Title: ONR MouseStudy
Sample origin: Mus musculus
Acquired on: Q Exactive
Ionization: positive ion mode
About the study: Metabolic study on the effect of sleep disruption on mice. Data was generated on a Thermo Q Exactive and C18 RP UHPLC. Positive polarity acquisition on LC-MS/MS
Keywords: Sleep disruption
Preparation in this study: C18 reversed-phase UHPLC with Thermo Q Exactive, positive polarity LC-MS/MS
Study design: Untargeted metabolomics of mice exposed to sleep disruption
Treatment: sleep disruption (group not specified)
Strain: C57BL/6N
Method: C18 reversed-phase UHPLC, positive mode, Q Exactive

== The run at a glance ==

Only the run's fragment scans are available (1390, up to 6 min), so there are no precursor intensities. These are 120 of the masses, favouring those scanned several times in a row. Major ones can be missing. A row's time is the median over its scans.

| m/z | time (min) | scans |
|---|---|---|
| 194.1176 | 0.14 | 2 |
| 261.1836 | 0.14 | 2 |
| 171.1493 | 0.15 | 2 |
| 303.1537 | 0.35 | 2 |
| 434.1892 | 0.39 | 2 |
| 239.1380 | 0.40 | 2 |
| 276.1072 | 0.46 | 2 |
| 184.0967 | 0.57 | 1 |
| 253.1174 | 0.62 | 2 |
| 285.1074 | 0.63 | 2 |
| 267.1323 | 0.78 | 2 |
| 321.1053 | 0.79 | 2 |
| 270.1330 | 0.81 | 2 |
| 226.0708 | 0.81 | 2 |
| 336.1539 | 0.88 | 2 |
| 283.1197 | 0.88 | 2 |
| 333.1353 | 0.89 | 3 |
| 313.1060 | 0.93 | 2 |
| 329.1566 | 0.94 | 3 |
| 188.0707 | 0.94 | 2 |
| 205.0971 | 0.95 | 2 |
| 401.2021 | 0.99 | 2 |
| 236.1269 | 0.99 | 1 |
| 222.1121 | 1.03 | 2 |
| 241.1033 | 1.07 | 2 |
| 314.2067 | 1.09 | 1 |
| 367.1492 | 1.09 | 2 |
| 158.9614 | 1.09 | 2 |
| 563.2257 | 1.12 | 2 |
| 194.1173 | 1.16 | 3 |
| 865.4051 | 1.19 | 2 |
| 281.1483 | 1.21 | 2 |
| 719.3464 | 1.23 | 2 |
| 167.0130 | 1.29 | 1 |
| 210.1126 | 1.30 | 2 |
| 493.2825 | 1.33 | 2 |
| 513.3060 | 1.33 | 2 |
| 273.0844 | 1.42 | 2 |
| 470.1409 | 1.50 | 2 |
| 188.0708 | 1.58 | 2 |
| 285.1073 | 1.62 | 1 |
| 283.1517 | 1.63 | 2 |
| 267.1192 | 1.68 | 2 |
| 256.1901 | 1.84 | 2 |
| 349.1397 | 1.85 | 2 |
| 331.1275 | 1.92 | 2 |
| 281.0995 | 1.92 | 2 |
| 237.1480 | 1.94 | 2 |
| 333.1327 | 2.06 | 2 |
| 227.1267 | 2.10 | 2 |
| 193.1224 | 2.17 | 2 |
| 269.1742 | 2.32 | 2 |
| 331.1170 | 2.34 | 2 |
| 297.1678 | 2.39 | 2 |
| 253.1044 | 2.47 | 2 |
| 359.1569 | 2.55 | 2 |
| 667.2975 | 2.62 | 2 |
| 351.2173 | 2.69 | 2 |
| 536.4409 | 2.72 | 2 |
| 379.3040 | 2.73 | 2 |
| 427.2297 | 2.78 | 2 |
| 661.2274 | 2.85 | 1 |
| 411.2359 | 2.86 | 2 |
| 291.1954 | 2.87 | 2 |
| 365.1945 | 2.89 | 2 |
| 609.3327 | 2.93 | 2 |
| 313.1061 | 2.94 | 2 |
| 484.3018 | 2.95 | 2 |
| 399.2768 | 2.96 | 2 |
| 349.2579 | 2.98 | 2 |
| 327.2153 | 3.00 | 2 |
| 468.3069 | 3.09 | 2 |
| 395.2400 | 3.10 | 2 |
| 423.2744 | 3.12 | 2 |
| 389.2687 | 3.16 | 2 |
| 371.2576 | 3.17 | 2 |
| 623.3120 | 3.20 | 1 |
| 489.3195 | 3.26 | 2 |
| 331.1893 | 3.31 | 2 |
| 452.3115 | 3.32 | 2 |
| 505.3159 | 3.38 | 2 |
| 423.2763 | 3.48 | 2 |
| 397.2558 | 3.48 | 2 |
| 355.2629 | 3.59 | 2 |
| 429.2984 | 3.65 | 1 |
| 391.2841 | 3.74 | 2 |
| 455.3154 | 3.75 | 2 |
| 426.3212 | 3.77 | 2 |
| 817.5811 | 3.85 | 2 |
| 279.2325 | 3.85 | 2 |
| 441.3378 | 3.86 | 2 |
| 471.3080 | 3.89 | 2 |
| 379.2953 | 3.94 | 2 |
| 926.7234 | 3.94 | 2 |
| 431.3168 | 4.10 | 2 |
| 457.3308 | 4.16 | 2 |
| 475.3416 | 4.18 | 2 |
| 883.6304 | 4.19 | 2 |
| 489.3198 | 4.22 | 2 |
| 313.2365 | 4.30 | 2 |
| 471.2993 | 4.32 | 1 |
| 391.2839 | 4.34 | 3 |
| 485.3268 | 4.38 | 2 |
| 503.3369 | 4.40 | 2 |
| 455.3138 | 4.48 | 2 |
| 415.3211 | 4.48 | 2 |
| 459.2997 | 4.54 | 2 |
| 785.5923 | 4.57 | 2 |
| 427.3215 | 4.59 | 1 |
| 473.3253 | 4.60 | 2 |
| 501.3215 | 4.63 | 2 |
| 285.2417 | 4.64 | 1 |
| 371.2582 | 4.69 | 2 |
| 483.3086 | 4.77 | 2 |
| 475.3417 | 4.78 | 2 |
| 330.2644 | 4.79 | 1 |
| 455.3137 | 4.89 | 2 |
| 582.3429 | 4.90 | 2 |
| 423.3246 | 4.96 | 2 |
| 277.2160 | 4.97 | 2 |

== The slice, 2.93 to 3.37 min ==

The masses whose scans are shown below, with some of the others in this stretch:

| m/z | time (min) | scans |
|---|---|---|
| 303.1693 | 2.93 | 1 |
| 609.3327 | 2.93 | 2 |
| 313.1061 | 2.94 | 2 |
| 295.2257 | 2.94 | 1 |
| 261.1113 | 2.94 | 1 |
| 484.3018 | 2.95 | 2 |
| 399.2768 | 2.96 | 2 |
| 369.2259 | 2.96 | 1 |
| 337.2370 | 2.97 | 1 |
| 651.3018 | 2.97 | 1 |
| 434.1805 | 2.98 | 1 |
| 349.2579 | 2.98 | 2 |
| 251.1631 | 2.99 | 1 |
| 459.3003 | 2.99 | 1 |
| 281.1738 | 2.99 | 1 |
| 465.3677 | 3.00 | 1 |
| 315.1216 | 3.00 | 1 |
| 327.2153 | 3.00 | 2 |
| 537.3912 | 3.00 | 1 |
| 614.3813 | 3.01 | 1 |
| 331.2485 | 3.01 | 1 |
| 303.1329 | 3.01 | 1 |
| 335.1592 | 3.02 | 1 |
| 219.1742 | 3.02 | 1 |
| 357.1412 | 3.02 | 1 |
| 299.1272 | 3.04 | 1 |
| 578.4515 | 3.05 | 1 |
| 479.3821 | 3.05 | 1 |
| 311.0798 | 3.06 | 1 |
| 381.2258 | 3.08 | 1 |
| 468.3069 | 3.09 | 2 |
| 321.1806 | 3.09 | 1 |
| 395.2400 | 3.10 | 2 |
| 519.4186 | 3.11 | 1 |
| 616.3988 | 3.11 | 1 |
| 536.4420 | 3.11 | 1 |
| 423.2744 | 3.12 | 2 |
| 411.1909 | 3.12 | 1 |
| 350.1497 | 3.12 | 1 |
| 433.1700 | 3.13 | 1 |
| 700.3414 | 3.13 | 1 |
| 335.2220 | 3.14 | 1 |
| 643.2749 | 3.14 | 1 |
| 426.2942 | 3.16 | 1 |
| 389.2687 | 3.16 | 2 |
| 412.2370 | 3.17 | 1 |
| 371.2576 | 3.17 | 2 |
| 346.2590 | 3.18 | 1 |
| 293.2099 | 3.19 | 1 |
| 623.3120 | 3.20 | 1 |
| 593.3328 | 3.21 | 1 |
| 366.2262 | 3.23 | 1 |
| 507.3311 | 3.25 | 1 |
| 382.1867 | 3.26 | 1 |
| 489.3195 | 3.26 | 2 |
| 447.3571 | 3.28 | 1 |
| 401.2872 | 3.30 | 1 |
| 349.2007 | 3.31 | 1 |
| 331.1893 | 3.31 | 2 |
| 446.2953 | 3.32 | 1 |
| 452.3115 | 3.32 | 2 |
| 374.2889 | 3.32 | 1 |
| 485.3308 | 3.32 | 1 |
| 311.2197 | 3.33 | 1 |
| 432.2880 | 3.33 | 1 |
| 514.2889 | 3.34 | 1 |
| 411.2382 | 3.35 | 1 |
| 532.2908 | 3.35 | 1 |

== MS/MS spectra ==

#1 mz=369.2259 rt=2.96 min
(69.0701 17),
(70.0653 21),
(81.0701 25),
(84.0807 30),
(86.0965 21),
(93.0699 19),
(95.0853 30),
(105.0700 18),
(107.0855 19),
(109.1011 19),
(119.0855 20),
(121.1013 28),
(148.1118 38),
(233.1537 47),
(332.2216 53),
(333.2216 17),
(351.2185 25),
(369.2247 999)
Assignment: Small ions: 148.1118 C10H14N+, 119.0855 C9H11+, 109.1011 C8H13+, 107.0855 C8H11+, 105.0700 C8H9+, 95.0853 C7H11+, 93.0699 C7H9+, 86.0965 C5H12N+, 84.0807 C5H10N+, 81.0701 C6H9+, 70.0653 C4H8N+, 69.0701 C5H9+.

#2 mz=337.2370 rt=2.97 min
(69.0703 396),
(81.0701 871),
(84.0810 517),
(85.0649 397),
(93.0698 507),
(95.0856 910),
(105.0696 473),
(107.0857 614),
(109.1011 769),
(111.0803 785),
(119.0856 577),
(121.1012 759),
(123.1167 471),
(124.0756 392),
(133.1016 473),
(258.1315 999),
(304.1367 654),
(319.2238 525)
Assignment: Small ions: 123.1167 C9H15+, 119.0856 C9H11+, 109.1011 C8H13+, 107.0857 C8H11+, 105.0696 C8H9+, 95.0856 C7H11+, 93.0698 C7H9+, 85.0649 C5H9O+, 84.0810 C5H10N+, 81.0701 C6H9+, 69.0703 C5H9+.

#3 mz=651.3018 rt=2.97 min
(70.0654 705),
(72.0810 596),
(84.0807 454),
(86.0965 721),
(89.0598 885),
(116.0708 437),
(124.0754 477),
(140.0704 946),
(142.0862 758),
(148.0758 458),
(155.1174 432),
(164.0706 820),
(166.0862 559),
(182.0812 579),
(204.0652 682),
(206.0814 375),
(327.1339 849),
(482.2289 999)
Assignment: Best ion formula, uncertain: C34H43N4O9+. Confidence 0.50.
Fragment ions:
- 482.2289 C26H32N3O6+
- 327.1339 C18H19N2O4+
- 206.0814 C11H12NO3+
- 204.0652 C11H10NO3+
- 182.0812 C9H12NO3+
- 166.0862 C9H12NO2+
- 164.0706 C9H10NO2+
- 155.1174 C8H15N2O+
- 148.0758 C9H10NO+
- 142.0862 C7H12NO2+
- 140.0704 C7H10NO2+
- 124.0754 C7H10NO+
- 116.0708 C5H10NO2+
- 86.0965 C5H12N+
- 84.0807 C5H10N+
- 72.0810 C4H10N+
- 70.0654 C4H8N+

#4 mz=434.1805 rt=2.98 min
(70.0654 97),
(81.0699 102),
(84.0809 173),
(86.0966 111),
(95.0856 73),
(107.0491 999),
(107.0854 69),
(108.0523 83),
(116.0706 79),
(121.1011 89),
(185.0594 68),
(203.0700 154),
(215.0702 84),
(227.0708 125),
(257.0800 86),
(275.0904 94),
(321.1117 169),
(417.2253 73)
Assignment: Ion C22H28NO8+, likely [M+NH4]+ of C22H24O8; structure open. A better scan would help confirm this. Confidence 0.87.
Fragment ions:
- 321.1117 C20H17O4+
- 275.0904 C15H15O5+
- 257.0800 C15H13O4+
- 227.0708 C14H11O3+
- 215.0702 C13H11O3+
- 203.0700 C12H11O3+
- 185.0594 C12H9O2+
- 107.0854 C8H11+
- 107.0491 C7H7O+
- 95.0856 C7H11+
- 81.0699 C6H9+

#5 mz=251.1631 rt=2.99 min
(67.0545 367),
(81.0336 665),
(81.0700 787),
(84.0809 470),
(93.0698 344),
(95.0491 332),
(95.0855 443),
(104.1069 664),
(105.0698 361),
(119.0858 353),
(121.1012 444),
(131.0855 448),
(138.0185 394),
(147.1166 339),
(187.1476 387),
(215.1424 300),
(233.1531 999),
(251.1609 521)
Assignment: Precursor loses H2O to 233.1531, 2 H2O to 215.1424, CH2O2 + H2O to 187.1476. Small ions: 147.1166 C11H15+, 131.0855 C10H11+, 119.0858 C9H11+, 105.0698 C8H9+, 104.1069 C5H14NO+, 95.0855 C7H11+, 93.0698 C7H9+, 84.0809 C5H10N+, 81.0700 C6H9+, 81.0336 C5H5O+, 67.0545 C5H7+.

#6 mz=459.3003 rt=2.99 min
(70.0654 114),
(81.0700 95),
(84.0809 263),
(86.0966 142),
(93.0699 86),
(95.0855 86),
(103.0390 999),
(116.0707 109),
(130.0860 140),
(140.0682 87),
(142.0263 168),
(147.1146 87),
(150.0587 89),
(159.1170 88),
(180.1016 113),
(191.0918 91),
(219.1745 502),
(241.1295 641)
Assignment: Small ions: 159.1170 C12H15+, 116.0707 C5H10NO2+, 103.0390 C4H7O3+, 95.0855 C7H11+, 93.0699 C7H9+, 86.0966 C5H12N+, 84.0809 C5H10N+, 81.0700 C6H9+, 70.0654 C4H8N+.

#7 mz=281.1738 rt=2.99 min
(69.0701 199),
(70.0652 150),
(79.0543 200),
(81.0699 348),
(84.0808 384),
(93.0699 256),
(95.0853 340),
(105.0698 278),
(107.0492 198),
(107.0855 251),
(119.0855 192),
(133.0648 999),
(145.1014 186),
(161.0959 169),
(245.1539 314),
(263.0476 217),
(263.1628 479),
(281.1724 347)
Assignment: Precursor loses H2O to 263.1628, 2 H2O to 245.1539. Small ions: 145.1014 C11H13+, 119.0855 C9H11+, 107.0855 C8H11+, 107.0492 C7H7O+, 105.0698 C8H9+, 95.0853 C7H11+, 93.0699 C7H9+, 84.0808 C5H10N+, 81.0699 C6H9+, 79.0543 C6H7+, 70.0652 C4H8N+, 69.0701 C5H9+.

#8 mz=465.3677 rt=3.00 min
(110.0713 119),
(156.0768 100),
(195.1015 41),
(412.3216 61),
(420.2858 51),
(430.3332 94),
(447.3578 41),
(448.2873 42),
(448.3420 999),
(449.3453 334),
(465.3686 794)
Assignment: Best ion formula, uncertain: C27H49N2O4+. Confidence 0.59.
Fragment ions:
- 465.3686 C27H49N2O4+ (precursor)
- 448.3420 C27H46NO4+ loss of NH3
- 447.3578 C27H47N2O3+ loss of H2O
- 430.3332 C27H44NO3+ loss of H2O + NH3
- 412.3216 C27H42NO2+ loss of 2 H2O + NH3
- 195.1015 C11H15O3+

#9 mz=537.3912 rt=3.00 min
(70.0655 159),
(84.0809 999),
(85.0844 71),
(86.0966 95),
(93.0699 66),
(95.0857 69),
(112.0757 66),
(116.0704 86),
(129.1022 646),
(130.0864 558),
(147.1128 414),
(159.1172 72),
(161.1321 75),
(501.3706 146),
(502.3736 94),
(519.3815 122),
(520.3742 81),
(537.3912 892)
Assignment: Ion C30H53N2O6+, likely [M+H]+ of C30H52N2O6; structure open. Confidence 0.97.
Possible structures for C30H52N2O6 [M+H]+ (probability):
- Lys-bMCA, CC(CCC(=O)NC(CCCCN)C(=O)O)C1CCC2C3C(O)C(O)C4CC(O)CCC4(C)C3CCC12C (in silico), p=0.07
- Lys-CA, CC(CCC(=O)NC(CCCCN)C(=O)O)C1CCC2C3C(O)CC4CC(O)CCC4(C)C3CC(O)C12C, p=0.05
- none of these, p=0.88
Fragment ions:
- 537.3912 C30H53N2O6+ (precursor)
- 519.3815 C30H51N2O5+ loss of H2O
- 501.3706 C30H49N2O4+ loss of 2 H2O
- 161.1321 C12H17+
- 159.1172 C12H15+
- 147.1128 C6H15N2O2+
- 130.0864 C6H12NO2+
- 129.1022 C6H13N2O+
- 116.0704 C5H10NO2+
- 112.0757 C6H10NO+
- 95.0857 C7H11+
- 93.0699 C7H9+
- 86.0966 C5H12N+
- 84.0809 C5H10N+
- 70.0655 C4H8N+

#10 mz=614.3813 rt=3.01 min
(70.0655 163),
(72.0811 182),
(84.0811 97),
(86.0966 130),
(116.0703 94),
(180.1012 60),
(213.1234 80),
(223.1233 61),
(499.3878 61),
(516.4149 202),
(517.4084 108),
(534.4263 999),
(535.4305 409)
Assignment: Precursor loses SO3 to 534.4263. Small ions: 116.0703 C5H10NO2+, 86.0966 C5H12N+, 84.0811 C5H10N+, 72.0811 C4H10N+, 70.0655 C4H8N+.

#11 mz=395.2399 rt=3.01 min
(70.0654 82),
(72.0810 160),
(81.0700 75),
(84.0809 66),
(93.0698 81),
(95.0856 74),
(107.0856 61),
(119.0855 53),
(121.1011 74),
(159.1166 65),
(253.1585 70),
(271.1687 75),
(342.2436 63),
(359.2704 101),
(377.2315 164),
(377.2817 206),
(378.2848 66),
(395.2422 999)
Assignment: Small ions: 159.1166 C12H15+, 119.0855 C9H11+, 107.0856 C8H11+, 95.0856 C7H11+, 93.0698 C7H9+, 84.0809 C5H10N+, 81.0700 C6H9+, 72.0810 C4H10N+, 70.0654 C4H8N+.

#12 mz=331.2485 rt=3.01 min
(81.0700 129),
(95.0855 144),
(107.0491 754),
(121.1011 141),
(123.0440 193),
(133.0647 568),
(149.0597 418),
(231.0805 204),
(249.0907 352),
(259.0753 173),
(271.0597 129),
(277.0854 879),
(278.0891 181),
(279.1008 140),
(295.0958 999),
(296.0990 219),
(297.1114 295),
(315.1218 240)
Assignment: Best ion formula, uncertain: C18H35O5+. Some main peaks are unassigned, so the spectrum may be mixed.

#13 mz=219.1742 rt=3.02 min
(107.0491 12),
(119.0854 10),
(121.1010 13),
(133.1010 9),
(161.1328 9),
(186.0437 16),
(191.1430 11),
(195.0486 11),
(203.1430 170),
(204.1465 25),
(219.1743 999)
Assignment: Best ion formula, uncertain: C15H23O+. Confidence 0.74.
Possible structures for C15H22O [M+H]+ (probability):
- 3,5-Di-tert-butylbenzaldehyde, CC(C)(C)c1cc(C=O)cc(C(C)(C)C)c1, p=0.38
- none of these, p=0.62
Fragment ions:
- 219.1743 C15H23O+ (precursor)
- 203.1430 C14H19O+ loss of CH4
- 191.1430 C13H19O+ loss of C2H4
- 161.1328 C12H17+ loss of C3H6O
- 119.0854 C9H11+
- 107.0491 C7H7O+

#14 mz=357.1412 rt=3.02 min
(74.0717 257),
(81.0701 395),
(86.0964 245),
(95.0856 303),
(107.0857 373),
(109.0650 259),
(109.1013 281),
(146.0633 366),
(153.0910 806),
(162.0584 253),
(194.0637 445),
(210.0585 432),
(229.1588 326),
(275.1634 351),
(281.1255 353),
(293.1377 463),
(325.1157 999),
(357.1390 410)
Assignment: Best ion formula, uncertain: C17H22N2NaO5+. Another ion of the same compound would help confirm this. Confidence 0.78.
Fragment ions:
- 357.1390 C17H22N2NaO5+ (precursor)
- 325.1157 C16H18N2NaO4+ loss of CH4O
- 281.1255 C15H18N2NaO2+ loss of C2H4O3
- 229.1588 C16H21O+
- 153.0910 C9H13O2+
- 109.1013 C8H13+
- 109.0650 C7H9O+
- 107.0857 C8H11+
- 95.0856 C7H11+
- 86.0964 C5H12N+
- 81.0701 C6H9+

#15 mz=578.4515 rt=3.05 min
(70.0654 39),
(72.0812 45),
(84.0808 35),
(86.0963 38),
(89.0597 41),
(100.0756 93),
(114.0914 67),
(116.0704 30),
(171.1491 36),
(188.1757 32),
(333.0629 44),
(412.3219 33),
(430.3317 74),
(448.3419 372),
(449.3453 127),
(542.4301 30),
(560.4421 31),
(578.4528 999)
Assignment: Tentatively CC(=O)NCCCCNCCCNC(=O)CCC(C)C1CCC2C3C(O)C(O)C4CC(O)CCC4(C)C3CCC12C (C33H59N3O5, [M+H]+). Confidence 0.53.
Possible structures for C33H59N3O5 [M+H]+ (probability):
- CC(=O)NCCCCNCCCNC(=O)CCC(C)C1CCC2C3C(O)C(O)C4CC(O)CCC4(C)C3CCC12C, p=0.53
- N-acetyl-spermidine-CA, CC(=O)NCCCCNCCCNC(=O)CCC(C)C1CCC2C3C(O)CC4CC(O)CCC4(C)C3CC(O)C12C, p=0.05
- none of these, p=0.42
Fragment ions:
- 578.4528 C33H60N3O5+ (precursor)
- 560.4421 C33H58N3O4+ loss of H2O
- 542.4301 C33H56N3O3+ loss of 2 H2O
- 448.3419 C27H46NO4+
- 430.3317 C27H44NO3+
- 188.1757 C9H22N3O+
- 171.1491 C9H19N2O+
- 116.0704 C5H10NO2+
- 114.0914 C6H12NO+
- 100.0756 C5H10NO+
- 86.0963 C5H12N+
- 84.0808 C5H10N+
- 72.0812 C4H10N+
- 70.0654 C4H8N+

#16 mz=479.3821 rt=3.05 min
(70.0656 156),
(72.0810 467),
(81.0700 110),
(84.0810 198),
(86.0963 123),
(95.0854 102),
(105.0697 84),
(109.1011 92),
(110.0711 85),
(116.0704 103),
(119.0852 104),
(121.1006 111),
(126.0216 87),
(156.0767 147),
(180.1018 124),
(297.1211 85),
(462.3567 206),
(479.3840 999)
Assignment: Tentatively Putrescine-CA, CC(CCC(=O)NCCCCN)C1CCC2C3C(O)CC4CC(O)CCC4(C)C3CC(O)C12C or a related isomer (C28H50N2O4, [M+H]+). A better scan would help confirm this. Confidence 0.62.
Fragment ions:
- 479.3840 C28H51N2O4+ (precursor)
- 462.3567 C28H48NO4+ loss of NH3
- 180.1018 C10H14NO2+
- 119.0852 C9H11+
- 116.0704 C5H10NO2+
- 109.1011 C8H13+
- 105.0697 C8H9+
- 95.0854 C7H11+
- 86.0963 C5H12N+
- 84.0810 C5H10N+
- 81.0700 C6H9+
- 72.0810 C4H10N+
- 70.0656 C4H8N+

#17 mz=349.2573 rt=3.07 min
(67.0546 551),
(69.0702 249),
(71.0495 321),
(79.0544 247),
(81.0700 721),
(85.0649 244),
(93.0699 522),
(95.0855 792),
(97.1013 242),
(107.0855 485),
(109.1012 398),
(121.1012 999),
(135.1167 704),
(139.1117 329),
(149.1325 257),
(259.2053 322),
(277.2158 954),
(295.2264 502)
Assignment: Precursor loses 3 H2O to 295.2264. Small ions: 149.1325 C11H17+, 135.1167 C10H15+, 109.1012 C8H13+, 107.0855 C8H11+, 97.1013 C7H13+, 95.0855 C7H11+, 93.0699 C7H9+, 85.0649 C5H9O+, 81.0700 C6H9+, 79.0544 C6H7+, 71.0495 C4H7O+, 69.0702 C5H9+, 67.0546 C5H7+.

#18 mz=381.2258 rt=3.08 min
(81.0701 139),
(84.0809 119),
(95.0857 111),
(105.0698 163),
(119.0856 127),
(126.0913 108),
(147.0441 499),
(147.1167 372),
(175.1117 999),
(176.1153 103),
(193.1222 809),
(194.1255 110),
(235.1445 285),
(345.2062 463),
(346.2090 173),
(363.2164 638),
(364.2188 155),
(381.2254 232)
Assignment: Precursor loses H2O to 363.2164, 2 H2O to 345.2062. Small ions: 147.1167 C11H15+, 119.0856 C9H11+, 105.0698 C8H9+, 95.0857 C7H11+, 84.0809 C5H10N+, 81.0701 C6H9+. Candidate ion formulas, none certain: C20H30N4NaO2+, score 0.09.

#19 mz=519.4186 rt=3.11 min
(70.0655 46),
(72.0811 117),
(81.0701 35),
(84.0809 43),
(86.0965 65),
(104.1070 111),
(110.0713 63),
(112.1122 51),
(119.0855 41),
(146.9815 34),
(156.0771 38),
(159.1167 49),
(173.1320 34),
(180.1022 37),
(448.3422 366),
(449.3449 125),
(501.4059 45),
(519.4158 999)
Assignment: Best ion formula, uncertain: C31H55N2O4+. Another ion of the same compound would help confirm this. Confidence 0.71.
Fragment ions:
- 519.4158 C31H55N2O4+ (precursor)
- 501.4059 C31H53N2O3+ loss of H2O
- 448.3422 C27H46NO4+ loss of C4H9N
- 180.1022 C10H14NO2+
- 173.1320 C13H17+
- 159.1167 C12H15+
- 119.0855 C9H11+
- 112.1122 C7H14N+
- 104.1070 C5H14NO+
- 86.0965 C5H12N+
- 84.0809 C5H10N+
- 81.0701 C6H9+
- 72.0811 C4H10N+
- 70.0655 C4H8N+

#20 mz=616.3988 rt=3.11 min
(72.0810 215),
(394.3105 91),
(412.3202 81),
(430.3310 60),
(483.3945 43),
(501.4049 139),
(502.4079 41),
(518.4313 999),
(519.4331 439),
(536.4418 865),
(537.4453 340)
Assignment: Ion C31H58N3O7S+, likely [M+H]+ of C31H57N3O7S; structure open. Confidence 0.87.
Possible structures for C31H57N3O7S [M+H]+ (probability):
- CC(CCC(=O)NCCCCNCCCN)C1CCC2C3C(O)CC4CC(OS(=O)(=O)O)CCC4(C)C3CC(O)C12C (in silico), p=0.07
- CC(CCC(=O)NCCCNCCCCN)C1CCC2C3C(O)CC4CC(OS(=O)(=O)O)CCC4(C)C3CC(O)C12C (in silico), p=0.07
- none of these, p=0.86
Fragment ions:
- 536.4418 C31H58N3O4+ loss of SO3
- 518.4313 C31H56N3O3+ loss of H2O4S
- 430.3310 C27H44NO3+
- 394.3105 C19H44N3O3S+
- 72.0810 C4H10N+

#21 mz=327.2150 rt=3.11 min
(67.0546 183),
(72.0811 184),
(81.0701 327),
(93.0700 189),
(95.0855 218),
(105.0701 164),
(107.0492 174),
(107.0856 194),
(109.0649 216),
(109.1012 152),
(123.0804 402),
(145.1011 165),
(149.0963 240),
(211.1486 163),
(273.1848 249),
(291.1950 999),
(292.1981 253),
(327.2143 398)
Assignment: Precursor loses 2 H2O to 291.1950, 3 H2O to 273.1848. Small ions: 149.0963 C10H13O+, 145.1011 C11H13+, 109.1012 C8H13+, 109.0649 C7H9O+, 107.0856 C8H11+, 107.0492 C7H7O+, 105.0701 C8H9+, 95.0855 C7H11+, 93.0700 C7H9+, 81.0701 C6H9+, 72.0811 C4H10N+, 67.0546 C5H7+.

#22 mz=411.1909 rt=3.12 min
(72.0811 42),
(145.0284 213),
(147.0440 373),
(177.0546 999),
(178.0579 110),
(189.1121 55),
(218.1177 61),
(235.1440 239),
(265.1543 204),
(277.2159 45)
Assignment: [M+H]+ of C23H26N2O5, probably COc1cc(C=CC(=O)NCCCCNC(=O)C=Cc2ccc(O)cc2)ccc1O. Confidence 0.72.
Possible structures for C23H26N2O5 [M+H]+ (probability):
- COc1cc(C=CC(=O)NCCCCNC(=O)C=Cc2ccc(O)cc2)ccc1O, p=0.72
- Coumaroyl feruloylputrescine, COc1cc(C=CC(=O)N(CCCCN)C(=O)C=Cc2ccc(O)cc2)ccc1O, p=0.04
- none of these, p=0.24
Fragment ions:
- 265.1543 C14H21N2O3+
- 235.1440 C13H19N2O2+ (*NCCCCNC(=O)C=Cc1ccc(O)cc1)
- 218.1177 C13H16NO2+ (*CCCCNC(=O)C=Cc1ccc(O)cc1)
- 189.1121 C9H17O4+
- 177.0546 C10H9O3+ feruloyl acylium
- 147.0440 C9H7O2+ coumaroyl acylium
- 145.0284 C9H5O2+
- 72.0811 C4H10N+

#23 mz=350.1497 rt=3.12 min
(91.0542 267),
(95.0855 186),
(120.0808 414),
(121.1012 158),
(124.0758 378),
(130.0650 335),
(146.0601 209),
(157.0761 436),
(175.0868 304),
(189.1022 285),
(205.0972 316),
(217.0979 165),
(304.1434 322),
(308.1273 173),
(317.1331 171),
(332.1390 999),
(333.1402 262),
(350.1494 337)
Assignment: Ion C20H20N3O3+, likely [M+H]+ of C20H19N3O3; structure open. Confidence 0.94.
Possible structures for C20H19N3O3 [M+H]+ (probability):
- O=C1NC(Cc2ccccc2)C(=O)N2C1CC1(O)c3ccccc3NC21, p=0.50
- O=C1NC(Cc2cn(O)c3ccccc23)C(=O)NC1Cc1ccccc1, p=0.06
- none of these, p=0.44
Fragment ions:
- 350.1494 C20H20N3O3+ (precursor)
- 332.1390 C20H18N3O2+ loss of H2O
- 308.1273 C19H18NO3+ loss of CH2N2
- 304.1434 C19H18N3O+ loss of CH2O2
- 217.0979 C12H13N2O2+
- 205.0972 C11H13N2O2+
- 189.1022 C11H13N2O+
- 175.0868 C10H11N2O+
- 157.0761 C10H9N2+
- 146.0601 C9H8NO+
- 130.0650 C9H8N+
- 124.0758 C7H10NO+
- 120.0808 C8H10N+
- 95.0855 C7H11+
- 91.0542 C7H7+

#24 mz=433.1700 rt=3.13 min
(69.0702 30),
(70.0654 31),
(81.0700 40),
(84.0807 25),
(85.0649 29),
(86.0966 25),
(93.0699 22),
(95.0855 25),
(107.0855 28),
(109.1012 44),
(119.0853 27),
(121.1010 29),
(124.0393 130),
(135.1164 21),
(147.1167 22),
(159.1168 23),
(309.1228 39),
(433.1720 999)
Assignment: Small ions: 159.1168 C12H15+, 147.1167 C11H15+, 135.1164 C10H15+, 119.0853 C9H11+, 109.1012 C8H13+, 107.0855 C8H11+, 95.0855 C7H11+, 93.0699 C7H9+, 86.0966 C5H12N+, 85.0649 C5H9O+, 84.0807 C5H10N+, 81.0700 C6H9+, 70.0654 C4H8N+, 69.0702 C5H9+.

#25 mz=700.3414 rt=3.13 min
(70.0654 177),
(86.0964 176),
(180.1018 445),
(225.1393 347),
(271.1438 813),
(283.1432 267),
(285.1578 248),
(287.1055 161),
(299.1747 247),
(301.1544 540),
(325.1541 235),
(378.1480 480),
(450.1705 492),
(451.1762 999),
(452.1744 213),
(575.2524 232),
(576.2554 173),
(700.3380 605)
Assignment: Small ions: 86.0964 C5H12N+, 70.0654 C4H8N+.

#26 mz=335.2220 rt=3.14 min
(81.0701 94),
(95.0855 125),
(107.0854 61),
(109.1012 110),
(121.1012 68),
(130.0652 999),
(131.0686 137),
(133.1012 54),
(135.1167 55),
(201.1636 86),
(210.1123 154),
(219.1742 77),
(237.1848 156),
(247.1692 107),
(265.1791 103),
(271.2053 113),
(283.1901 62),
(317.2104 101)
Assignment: Best ion formula, uncertain: C20H31O4+. Some main peaks are unassigned, so the spectrum may be mixed.

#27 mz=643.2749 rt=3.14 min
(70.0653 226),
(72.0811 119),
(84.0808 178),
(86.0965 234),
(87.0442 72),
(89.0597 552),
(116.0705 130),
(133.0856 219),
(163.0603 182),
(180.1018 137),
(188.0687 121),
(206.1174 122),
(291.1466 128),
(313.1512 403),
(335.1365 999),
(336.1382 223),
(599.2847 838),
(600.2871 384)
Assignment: Ion C33H40N4NaO8+, likely [M+Na]+ of C33H40N4O8; structure open. A better scan would help confirm this. Confidence 0.72.
Fragment ions:
- 599.2847 C32H40N4NaO6+ loss of CO2
- 206.1174 C12H16NO2+
- 188.0687 C9H11NNaO2+
- 180.1018 C10H14NO2+
- 163.0603 C6H11O5+
- 116.0705 C5H10NO2+
- 87.0442 C4H7O2+
- 86.0965 C5H12N+
- 84.0808 C5H10N+
- 72.0811 C4H10N+
- 70.0653 C4H8N+

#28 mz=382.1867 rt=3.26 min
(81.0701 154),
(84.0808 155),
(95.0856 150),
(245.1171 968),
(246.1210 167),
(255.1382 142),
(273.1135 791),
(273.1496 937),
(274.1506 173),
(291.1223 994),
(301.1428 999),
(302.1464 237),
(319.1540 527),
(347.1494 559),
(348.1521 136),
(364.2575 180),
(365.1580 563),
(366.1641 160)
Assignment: Ion C19H28NO7+, likely [M+NH4]+ of C19H24O7; structure open. Confidence 0.97.
Fragment ions:
- 365.1580 C19H25O7+ loss of NH3
- 347.1494 C19H23O6+ loss of H2O + NH3
- 319.1540 C18H23O5+ loss of CH5NO2
- 301.1428 C18H21O4+
- 291.1223 C16H19O5+ loss of C3H9NO2
- 273.1496 C17H21O3+
- 273.1135 C16H17O4+
- 255.1382 C17H19O2+
- 245.1171 C15H17O3+
- 95.0856 C7H11+
- 81.0701 C6H9+

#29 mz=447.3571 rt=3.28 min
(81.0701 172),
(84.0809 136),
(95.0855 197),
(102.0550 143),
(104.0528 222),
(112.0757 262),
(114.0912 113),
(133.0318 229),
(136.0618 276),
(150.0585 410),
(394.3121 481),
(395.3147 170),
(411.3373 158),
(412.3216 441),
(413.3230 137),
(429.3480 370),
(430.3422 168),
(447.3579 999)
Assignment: Ion formula C27H47N2O3+; adduct and structure open. Confidence 0.98. Likely class: Steroids and steroid derivatives.
Possible structures (probability):
- 1,3-diaminopropane-CA, CC(CCC(=O)NCCCN)C1CCC2C3C(O)CC4CC(O)CCC4(C)C3CC(O)C12C as [M+H-H2O]+, p=0.08
- CC(CCC(=O)NCCCN)C1CCC2C3C=CC4CC(O)CCC4(C)C3CC(O)C12C as [M+H]+ (in silico), p=0.04
- none of these, p=0.88
Fragment ions:
- 447.3579 C27H47N2O3+ (precursor)
- 429.3480 C27H45N2O2+ loss of H2O
- 412.3216 C27H42NO2+ loss of H2O + NH3
- 411.3373 C27H43N2O+ loss of 2 H2O
- 394.3121 C27H40NO+ loss of 2 H2O + NH3
- 114.0912 C6H12NO+
- 112.0757 C6H10NO+
- 102.0550 C4H8NO2+
- 95.0855 C7H11+
- 84.0809 C5H10N+
- 81.0701 C6H9+

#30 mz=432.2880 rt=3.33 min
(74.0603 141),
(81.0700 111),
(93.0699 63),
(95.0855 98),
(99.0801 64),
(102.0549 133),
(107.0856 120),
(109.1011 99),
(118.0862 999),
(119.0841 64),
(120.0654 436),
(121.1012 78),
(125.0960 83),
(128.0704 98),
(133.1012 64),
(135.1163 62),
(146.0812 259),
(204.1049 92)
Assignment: Small ions: 146.0812 C6H12NO3+, 135.1163 C10H15+, 120.0654 C4H10NO3+, 118.0862 C5H12NO2+, 109.1011 C8H13+, 107.0856 C8H11+, 102.0549 C4H8NO2+, 95.0855 C7H11+, 93.0699 C7H9+, 81.0700 C6H9+, 74.0603 C3H8NO+. Candidate ion formulas, none certain: C21H42N3O4S+, score 0.15.

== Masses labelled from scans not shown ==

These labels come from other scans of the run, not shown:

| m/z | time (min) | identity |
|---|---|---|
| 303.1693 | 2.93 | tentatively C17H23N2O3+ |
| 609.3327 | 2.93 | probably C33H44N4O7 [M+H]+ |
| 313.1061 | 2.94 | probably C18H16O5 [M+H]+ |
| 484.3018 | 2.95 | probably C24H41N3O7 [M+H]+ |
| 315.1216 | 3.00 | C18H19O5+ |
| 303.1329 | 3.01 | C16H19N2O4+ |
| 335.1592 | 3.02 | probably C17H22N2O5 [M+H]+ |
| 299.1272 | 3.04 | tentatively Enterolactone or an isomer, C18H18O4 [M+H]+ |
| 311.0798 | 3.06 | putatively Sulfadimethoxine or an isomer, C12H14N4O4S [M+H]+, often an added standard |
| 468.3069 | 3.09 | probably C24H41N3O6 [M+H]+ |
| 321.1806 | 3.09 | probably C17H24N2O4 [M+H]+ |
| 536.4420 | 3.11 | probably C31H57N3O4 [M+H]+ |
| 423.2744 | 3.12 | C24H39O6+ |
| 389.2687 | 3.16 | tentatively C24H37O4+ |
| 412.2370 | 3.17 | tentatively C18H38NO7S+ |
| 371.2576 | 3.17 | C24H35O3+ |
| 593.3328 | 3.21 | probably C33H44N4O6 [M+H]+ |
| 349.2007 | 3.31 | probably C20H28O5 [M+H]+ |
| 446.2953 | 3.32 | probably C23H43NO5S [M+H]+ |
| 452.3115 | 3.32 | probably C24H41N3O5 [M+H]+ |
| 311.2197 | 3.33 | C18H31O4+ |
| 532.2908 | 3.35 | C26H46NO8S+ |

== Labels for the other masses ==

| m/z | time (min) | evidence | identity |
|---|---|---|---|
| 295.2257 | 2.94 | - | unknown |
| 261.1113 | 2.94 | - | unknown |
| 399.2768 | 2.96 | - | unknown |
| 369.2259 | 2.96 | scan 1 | unknown |
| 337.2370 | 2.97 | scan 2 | unknown |
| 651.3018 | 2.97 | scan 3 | tentatively C34H43N4O9+ |
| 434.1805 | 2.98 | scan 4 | probably C22H24O8 [M+NH4]+ |
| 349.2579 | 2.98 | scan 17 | unknown |
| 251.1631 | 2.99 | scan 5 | unknown |
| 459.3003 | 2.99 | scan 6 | unknown |
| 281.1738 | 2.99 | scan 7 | unknown |
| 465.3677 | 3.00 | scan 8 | tentatively C27H49N2O4+ |
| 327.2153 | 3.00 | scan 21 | unknown |
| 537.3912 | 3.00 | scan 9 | probably C30H52N2O6 [M+H]+ |
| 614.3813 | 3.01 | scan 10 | unknown |
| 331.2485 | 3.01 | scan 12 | tentatively C18H35O5+ (the spectrum may be mixed) |
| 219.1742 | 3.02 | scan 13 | tentatively C15H23O+ |
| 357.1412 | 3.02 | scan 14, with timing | probably [M+Na]+ of the molecule that gives 335.1592 (C17H22N2O5) |
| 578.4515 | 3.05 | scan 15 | tentatively CC(=O)NCCCCNCCCNC(=O)CCC(C)C1CCC2C3C(O)C(O)C4CC(O)CCC4(C)C3CCC12C, C33H59N3O5 [M+H]+ |
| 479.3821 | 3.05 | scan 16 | tentatively Putrescine-CA or an isomer, C28H50N2O4 [M+H]+ |
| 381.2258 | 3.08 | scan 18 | unknown |
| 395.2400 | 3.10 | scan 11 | unknown |
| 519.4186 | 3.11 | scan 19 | tentatively C31H55N2O4+ |
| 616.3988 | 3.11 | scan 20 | probably C31H57N3O7S [M+H]+ |
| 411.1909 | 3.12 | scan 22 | likely COc1cc(C=CC(=O)NCCCCNC(=O)C=Cc2ccc(O)cc2)ccc1O, C23H26N2O5 [M+H]+ |
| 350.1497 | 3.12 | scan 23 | probably C20H19N3O3 [M+H]+ |
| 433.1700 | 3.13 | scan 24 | unknown |
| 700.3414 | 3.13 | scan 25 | unknown |
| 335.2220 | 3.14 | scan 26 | tentatively C20H31O4+ (the spectrum may be mixed) |
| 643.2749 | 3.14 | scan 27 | probably C33H40N4O8 [M+Na]+ |
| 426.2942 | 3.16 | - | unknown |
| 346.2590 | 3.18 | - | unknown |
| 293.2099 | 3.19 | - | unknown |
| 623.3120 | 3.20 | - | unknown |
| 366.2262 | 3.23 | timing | probably [M+NH4]+ of the molecule that gives 349.2007 (C20H28O5) |
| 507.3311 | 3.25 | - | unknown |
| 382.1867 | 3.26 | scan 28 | probably C19H24O7 [M+NH4]+ |
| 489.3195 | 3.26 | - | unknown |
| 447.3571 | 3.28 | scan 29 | C27H47N2O3+ |
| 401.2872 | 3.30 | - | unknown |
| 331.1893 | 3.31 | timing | probably [M+H-H2O]+ of the molecule that gives 349.2007 (C20H28O5) |
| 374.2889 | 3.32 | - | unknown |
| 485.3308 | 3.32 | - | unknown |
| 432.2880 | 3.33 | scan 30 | unknown |
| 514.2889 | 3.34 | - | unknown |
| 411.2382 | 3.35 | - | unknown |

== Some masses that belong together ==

- At 3.02 min, 2 masses probably come from one molecule, C17H22N2O5: 335.1592 [M+H]+ and 357.1412 [M+Na]+.
- At 3.31 min, 3 masses probably come from one molecule, C20H28O5: 349.2007 [M+H]+, 366.2262 [M+NH4]+ and 331.1893 [M+H-H2O]+.